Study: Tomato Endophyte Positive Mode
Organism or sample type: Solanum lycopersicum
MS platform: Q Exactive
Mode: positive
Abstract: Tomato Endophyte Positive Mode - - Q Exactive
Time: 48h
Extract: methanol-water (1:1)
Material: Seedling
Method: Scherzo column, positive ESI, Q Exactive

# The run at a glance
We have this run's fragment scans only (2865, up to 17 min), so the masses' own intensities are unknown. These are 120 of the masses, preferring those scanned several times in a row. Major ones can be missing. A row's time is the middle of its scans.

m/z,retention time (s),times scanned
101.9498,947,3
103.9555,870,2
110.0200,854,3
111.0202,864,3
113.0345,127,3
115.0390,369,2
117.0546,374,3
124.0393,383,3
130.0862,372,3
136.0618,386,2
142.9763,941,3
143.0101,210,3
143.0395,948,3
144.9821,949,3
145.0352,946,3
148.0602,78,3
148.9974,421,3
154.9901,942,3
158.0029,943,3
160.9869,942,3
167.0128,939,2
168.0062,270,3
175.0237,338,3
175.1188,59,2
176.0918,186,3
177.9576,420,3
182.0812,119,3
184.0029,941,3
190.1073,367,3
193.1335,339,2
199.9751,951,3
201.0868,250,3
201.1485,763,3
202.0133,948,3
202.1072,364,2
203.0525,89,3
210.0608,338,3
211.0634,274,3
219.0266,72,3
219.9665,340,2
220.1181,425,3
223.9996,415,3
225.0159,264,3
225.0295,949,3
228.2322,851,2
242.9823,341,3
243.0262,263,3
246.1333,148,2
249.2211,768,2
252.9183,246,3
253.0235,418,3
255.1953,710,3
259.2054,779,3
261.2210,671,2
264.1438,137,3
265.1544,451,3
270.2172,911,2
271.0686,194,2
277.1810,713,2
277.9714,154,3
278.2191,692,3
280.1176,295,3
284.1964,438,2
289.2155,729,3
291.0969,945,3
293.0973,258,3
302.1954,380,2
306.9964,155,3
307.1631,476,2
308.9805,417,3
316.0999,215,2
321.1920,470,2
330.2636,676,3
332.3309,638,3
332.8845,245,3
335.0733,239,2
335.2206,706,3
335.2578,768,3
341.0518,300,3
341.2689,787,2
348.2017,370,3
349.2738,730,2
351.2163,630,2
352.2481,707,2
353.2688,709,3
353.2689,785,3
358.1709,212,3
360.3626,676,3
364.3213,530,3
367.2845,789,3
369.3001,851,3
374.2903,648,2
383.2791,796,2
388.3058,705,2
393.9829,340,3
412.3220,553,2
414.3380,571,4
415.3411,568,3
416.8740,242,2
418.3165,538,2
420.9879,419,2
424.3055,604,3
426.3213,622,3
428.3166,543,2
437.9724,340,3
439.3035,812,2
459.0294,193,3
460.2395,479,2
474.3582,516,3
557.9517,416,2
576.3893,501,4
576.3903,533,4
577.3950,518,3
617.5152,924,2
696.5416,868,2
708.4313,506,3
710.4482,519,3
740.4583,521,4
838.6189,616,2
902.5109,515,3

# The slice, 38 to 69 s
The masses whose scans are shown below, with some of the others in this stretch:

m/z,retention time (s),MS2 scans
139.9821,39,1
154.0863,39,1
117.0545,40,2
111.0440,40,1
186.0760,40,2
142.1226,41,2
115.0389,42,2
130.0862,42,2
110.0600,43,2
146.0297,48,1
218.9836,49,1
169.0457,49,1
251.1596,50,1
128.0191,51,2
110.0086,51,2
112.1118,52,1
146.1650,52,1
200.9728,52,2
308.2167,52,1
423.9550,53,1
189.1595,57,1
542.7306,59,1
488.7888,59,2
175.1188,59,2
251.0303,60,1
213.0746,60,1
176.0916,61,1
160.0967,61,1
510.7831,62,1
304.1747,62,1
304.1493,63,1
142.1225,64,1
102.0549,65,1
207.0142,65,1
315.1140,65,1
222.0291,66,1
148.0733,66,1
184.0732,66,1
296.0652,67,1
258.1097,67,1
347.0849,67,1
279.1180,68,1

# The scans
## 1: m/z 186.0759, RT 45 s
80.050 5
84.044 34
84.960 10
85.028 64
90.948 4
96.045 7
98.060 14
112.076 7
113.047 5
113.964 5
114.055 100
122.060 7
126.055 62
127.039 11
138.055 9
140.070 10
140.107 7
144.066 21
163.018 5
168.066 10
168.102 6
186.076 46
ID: The ion is C8H12NO4+. (p = 1.00).
Annotated peaks:
  80.050 C5H6N+ (loss of C3H6O4)
  84.044 C4H6NO+ (loss of C4H6O3)
  85.028 C4H5O2+ (loss of C4H7NO2)
  96.045 C5H6NO+ (loss of C3H6O3)
  98.060 C5H8NO+ (loss of C3H4O3)
  112.076 C6H10NO+ (loss of C2H2O3)
  114.055 C5H8NO2+ (loss of C3H4O2)
  122.060 C7H8NO+ (loss of CH2O2 + H2O)
  126.055 C6H8NO2+ (loss of C2H4O2)
  127.039 C6H7O3+ (loss of C2H5NO)
  138.055 C7H8NO2+ (loss of CH4O2)
  140.070 C7H10NO2+ (loss of CH2O2)
  144.066 C6H10NO3+ (loss of C2H2O)
  168.066 C8H10NO3+ (loss of H2O)
  186.076 precursor

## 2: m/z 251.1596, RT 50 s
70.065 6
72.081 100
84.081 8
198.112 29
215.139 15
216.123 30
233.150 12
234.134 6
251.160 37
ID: C10H23N2O5+; most likely C10H22N2O5 as [M+H]+. No structure assigned. (p = 1.00). Likely class: Organooxygen compounds.
Candidates for C10H22N2O5 [M+H]+, with the chance of each:
  NCCCCNCC(=O)C(O)C(O)C(O)CO (in silico), p=0.05
  NCCCCNC1C(O)OC(CO)C(O)C1O (in silico), p=0.04
  NCCCCNCC1(O)OC(CO)C(O)C1O (in silico), p=0.04
  NCCCCNC(C=O)C(O)C(O)C(O)CO (in silico), p=0.03
  other, p=0.84
Annotated peaks:
  70.065 C4H8N+ (loss of C6H15NO5)
  72.081 C4H10N+ (loss of C6H13NO5)
  84.081 C5H10N+ (loss of C5H13NO5)
  198.112 C10H16NO3+ (loss of 2 H2O + NH3)
  215.139 C10H19N2O3+ (loss of 2 H2O)
  216.123 C10H18NO4+ (loss of H2O + NH3)
  233.150 C10H21N2O4+ (loss of H2O)
  234.134 C10H20NO5+ (loss of NH3)
  251.160 precursor

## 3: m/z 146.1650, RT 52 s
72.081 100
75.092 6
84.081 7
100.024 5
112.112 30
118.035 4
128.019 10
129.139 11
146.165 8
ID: [M+H]+ of spermidine (C7H19N3); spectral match. NCCCCNCCCN. Class: Organic nitrogen compounds / Organonitrogen compounds.
Annotated peaks:
  72.081 C4H10N+ (piece *CCCCN)
  75.092 C3H11N2+ (loss of C4H9N)
  129.139 C7H17N2+ (loss of NH3)
  146.165 precursor

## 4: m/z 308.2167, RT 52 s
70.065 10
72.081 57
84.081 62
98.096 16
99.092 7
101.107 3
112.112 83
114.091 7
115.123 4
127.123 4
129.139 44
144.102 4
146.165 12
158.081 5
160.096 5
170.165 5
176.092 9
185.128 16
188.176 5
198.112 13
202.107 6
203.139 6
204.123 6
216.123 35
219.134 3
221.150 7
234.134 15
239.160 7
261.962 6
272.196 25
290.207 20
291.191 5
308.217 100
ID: C13H30N3O5+; most likely C13H29N3O5 as [M+H]+. No structure assigned. (p = 0.95). Likely class: Organooxygen compounds.
Annotated peaks:
  70.065 C4H8N+
  72.081 C4H10N+
  84.081 C5H10N+
  98.096 C6H12N+
  99.092 C5H11N2+
  101.107 C5H13N2+
  112.112 C7H14N+ (loss of C6H16N2O5)
  114.091 C6H12NO+ (loss of C7H18N2O4)
  115.123 C6H15N2+ (loss of C7H15NO5)
  127.123 C7H15N2+ (loss of C6H15NO5)
  129.139 C7H17N2+ (loss of C6H13NO5)
  144.102 C7H14NO2+ (loss of C6H16N2O3)
  146.165 C7H20N3+ (loss of C6H10O5)
  158.081 C7H12NO3+
  160.096 C7H14NO3+ (loss of C6H16N2O2)
  170.165 C9H20N3+ (loss of C4H10O5)
  176.092 C7H14NO4+ (loss of C6H16N2O)
  188.176 C9H22N3O+ (loss of C4H8O4)
  198.112 C10H16NO3+
  203.139 C9H19N2O3+ (loss of C4H11NO2)
  204.123 C9H18NO4+ (loss of C4H12N2O)
  216.123 C10H18NO4+
  219.134 C9H19N2O4+ (loss of C4H11NO)
  221.150 C9H21N2O4+ (loss of C4H9NO)
  234.134 C10H20NO5+ (loss of C3H10N2)
  239.160 C9H23N2O5+ (loss of C4H7N)
  272.196 C13H26N3O3+ (loss of 2 H2O)
  290.207 C13H28N3O4+ (loss of H2O)
  291.191 C13H27N2O5+ (loss of NH3)
  308.217 precursor

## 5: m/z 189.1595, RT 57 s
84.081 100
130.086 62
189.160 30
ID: The ion is C9H21N2O2+. (p = 1.00). Likely class: Carboxylic acids and derivatives.
Annotated peaks:
  84.081 C5H10N+ (loss of C4H11NO2)
  130.086 C6H12NO2+ (loss of C3H9N)
  189.160 precursor

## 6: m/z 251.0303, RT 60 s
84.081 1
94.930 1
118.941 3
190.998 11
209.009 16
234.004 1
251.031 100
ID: Ion C11H11N2OS2+; neutral C11H10N2OS2, RDBE 8; structure open.
Annotated peaks:
  190.998 C10H7S2+ (loss of CH4N2O)
  209.009 C10H9OS2+ (loss of CH2N2)
  234.004 C11H8NOS2+ (loss of NH3)
  251.031 precursor

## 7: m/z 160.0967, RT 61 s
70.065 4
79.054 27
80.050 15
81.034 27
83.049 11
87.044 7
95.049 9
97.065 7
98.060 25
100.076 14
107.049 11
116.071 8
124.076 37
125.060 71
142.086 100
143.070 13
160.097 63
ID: The ion is C7H14NO3+. (p = 0.99).
Annotated peaks:
  70.065 C4H8N+ (loss of C3H6O3)
  79.054 C6H7+
  80.050 C5H6N+
  81.034 C5H5O+
  83.049 C5H7O+ (loss of C2H7NO2)
  87.044 C4H7O2+ (loss of C3H7NO)
  95.049 C6H7O+
  97.065 C6H9O+ (loss of CH5NO2)
  98.060 C5H8NO+ (loss of C2H6O2)
  100.076 C5H10NO+ (loss of C2H4O2)
  107.049 C7H7O+ (loss of 2 H2O + NH3)
  116.071 C5H10NO2+ (loss of C2H4O)
  124.076 C7H10NO+ (loss of 2 H2O)
  125.060 C7H9O2+ (loss of H2O + NH3)
  142.086 C7H12NO2+ (loss of H2O)
  143.070 C7H11O3+ (loss of NH3)
  160.097 precursor

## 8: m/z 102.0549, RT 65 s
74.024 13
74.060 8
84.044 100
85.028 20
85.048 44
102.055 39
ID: The ion is C4H8NO2+. Possibly formed in the source. (p = 1.00).
Annotated peaks:
  74.024 C2H4NO2+ (loss of C2H4)
  74.060 C3H8NO+ (loss of CO)
  84.044 C4H6NO+ (loss of H2O)
  85.028 C4H5O2+ (loss of NH3)
  102.055 precursor

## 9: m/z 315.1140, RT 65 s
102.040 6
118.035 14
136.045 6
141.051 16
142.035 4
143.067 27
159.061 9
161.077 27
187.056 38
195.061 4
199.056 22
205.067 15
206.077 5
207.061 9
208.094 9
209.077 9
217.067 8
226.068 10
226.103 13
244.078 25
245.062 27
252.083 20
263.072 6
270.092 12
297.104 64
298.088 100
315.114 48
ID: Precursor loses NH3 to 298.088, H2O to 297.104, CH3NO to 270.092. Formula: undetermined. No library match.

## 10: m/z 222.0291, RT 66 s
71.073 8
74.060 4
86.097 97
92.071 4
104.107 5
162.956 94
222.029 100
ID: Phosphocholine, C[N+](C)(C)CCOP(=O)([O-])O; C5H14NO4P, [M+K]+. No standard was run. (p = 0.92).
Candidates for C5H14NO4P [M+K]+, with the chance of each:
  Phosphocholine, C[N+](C)(C)CCOP(=O)([O-])O, p=0.92
  other, p=0.08
Annotated peaks:
  74.060 C3H8NO+ (loss of C2H6KO3P)
  86.097 C5H12N+ (loss of H2KO4P)
  104.107 C5H14NO+ choline
  162.956 C2H5KO4P+ (loss of C3H9N)
  222.029 precursor

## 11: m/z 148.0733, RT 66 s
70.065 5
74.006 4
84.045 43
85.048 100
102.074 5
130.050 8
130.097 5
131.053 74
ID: The ion is C7H11NNaO+. Another ion of the same compound would help confirm this. Some main peaks are unassigned, so the spectrum may be mixed.

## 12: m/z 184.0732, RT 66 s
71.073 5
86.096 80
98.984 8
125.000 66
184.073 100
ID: Comes out with scan 10, and the two masses fit one molecule, C5H14NO4P, as [M+K]+ there and [M+H]+ here. Without that clue: [M]+, C5H15NO4P, C[N+](C)(C)CCOP(=O)(O)O, Phosphocholine [level 2]. (Organic nitrogen compounds / Organonitrogen compounds).
Annotated peaks:
  86.096 C5H12N+ (loss of H3PO4)
  98.984 H4O4P+ (loss of C5H11N)
  125.000 C2H6O4P+ (loss of C3H9N)
  184.073 precursor

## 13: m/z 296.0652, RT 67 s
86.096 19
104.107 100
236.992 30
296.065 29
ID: Likely Glycero-3-phosphocholine, C[N+](C)(C)CCOP(=O)([O-])OCC(O)CO (C8H20NO6P, [M+K]+). (p = 0.87). Likely class: Glycerophospholipids.
Candidates for C8H20NO6P [M+K]+, with the chance of each:
  Glycero-3-phosphocholine, C[N+](C)(C)CCOP(=O)([O-])OCC(O)CO, p=0.87
  other, p=0.13
Annotated peaks:
  86.096 C5H12N+
  104.107 C5H14NO+ choline
  236.992 C5H11KO6P+ (piece *CCOP(=O)([O-])OCC(O)CO)
  296.065 precursor

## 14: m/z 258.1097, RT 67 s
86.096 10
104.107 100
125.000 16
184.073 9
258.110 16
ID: Comes out with scan 13, and the two masses fit one molecule, C8H20NO6P, as [M+K]+ there and [M+H]+ here. Going by this scan only: Candidate ion formulas, none certain: C8H21NO6P+, score 0.69; C10H21KNO4+, score 0.13; C13H17NNaO3+, score 0.08. Under C8H21NO6P+: peaks explained: 184.073 C5H15NO4P+, 125.000 C2H6O4P+, 104.107 C5H14NO+, 86.096 C5H12N+. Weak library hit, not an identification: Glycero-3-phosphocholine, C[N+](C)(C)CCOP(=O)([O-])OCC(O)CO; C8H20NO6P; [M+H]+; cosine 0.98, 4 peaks.

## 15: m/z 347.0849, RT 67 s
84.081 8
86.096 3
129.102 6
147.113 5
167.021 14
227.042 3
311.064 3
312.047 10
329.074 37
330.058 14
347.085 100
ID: C11H20KN2O8+; most likely C11H20N2O8 as [M+K]+. No structure assigned. (p = 0.93). Likely class: Carboxylic acids and derivatives. Another ion of the same compound would help confirm this.
Annotated peaks:
  84.081 C5H10N+
  86.096 C5H12N+
  129.102 C6H13N2O+
  147.113 C6H15N2O2+ (loss of C5H5KO6)
  167.021 C5H8KN2O2+ (loss of C6H12O6)
  227.042 C7H12KN2O4+ (loss of C4H8O4)
  311.064 C11H16KN2O6+ (loss of 2 H2O)
  312.047 C11H15KNO7+ (loss of H2O + NH3)
  329.074 C11H18KN2O7+ (loss of H2O)
  330.058 C11H17KNO8+ (loss of NH3)
  347.085 precursor

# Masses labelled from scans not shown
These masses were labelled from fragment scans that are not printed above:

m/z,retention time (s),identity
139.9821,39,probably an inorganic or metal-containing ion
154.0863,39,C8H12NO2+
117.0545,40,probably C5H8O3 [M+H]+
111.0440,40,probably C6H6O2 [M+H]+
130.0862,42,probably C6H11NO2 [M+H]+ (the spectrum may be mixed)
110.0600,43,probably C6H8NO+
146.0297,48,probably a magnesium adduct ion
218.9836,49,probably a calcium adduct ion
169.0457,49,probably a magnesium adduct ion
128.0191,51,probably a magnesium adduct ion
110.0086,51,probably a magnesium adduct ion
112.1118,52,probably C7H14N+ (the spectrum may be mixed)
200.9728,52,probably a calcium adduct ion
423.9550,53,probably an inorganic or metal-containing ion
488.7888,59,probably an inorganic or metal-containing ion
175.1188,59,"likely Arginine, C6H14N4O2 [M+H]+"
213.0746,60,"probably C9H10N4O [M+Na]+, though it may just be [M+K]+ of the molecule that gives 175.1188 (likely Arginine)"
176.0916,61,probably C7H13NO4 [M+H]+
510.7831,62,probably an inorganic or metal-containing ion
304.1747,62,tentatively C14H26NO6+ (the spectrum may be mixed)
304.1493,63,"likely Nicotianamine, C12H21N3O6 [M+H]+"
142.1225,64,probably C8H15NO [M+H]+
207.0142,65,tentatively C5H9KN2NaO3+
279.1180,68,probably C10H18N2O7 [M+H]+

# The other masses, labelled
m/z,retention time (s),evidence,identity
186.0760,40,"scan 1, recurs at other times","C8H12NO4+ (perhaps background, or a peak's tail)"
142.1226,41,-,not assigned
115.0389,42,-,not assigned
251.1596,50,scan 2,probably C10H22N2O5 [M+H]+
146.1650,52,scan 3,"putatively spermidine, C7H19N3 [M+H]+"
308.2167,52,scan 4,probably C13H29N3O5 [M+H]+
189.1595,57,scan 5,C9H21N2O2+
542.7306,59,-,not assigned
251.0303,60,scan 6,C11H11N2OS2+
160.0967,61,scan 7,C7H14NO3+
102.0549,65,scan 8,C4H8NO2+
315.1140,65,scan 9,not assigned
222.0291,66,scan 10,"Phosphocholine, C5H14NO4P [M+K]+"
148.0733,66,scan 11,probably C7H11NNaO+ (the spectrum may be mixed)
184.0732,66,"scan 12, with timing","putatively Phosphocholine, C5H15NO4P [M]+, though it may just be [M+H]+ of the molecule that gives 222.0291 (Phosphocholine)"
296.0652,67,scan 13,"likely Glycero-3-phosphocholine, C8H20NO6P [M+K]+"
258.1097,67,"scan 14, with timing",probably [M+H]+ of the molecule that gives 296.0652 (likely Glycero-3-phosphocholine)
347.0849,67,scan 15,probably C11H20N2O8 [M+K]+

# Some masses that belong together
- At 67 s, 2 masses probably come from one molecule, likely Glycero-3-phosphocholine (C8H20NO6P): 296.0652 [M+K]+ and 258.1097 [M+H]+.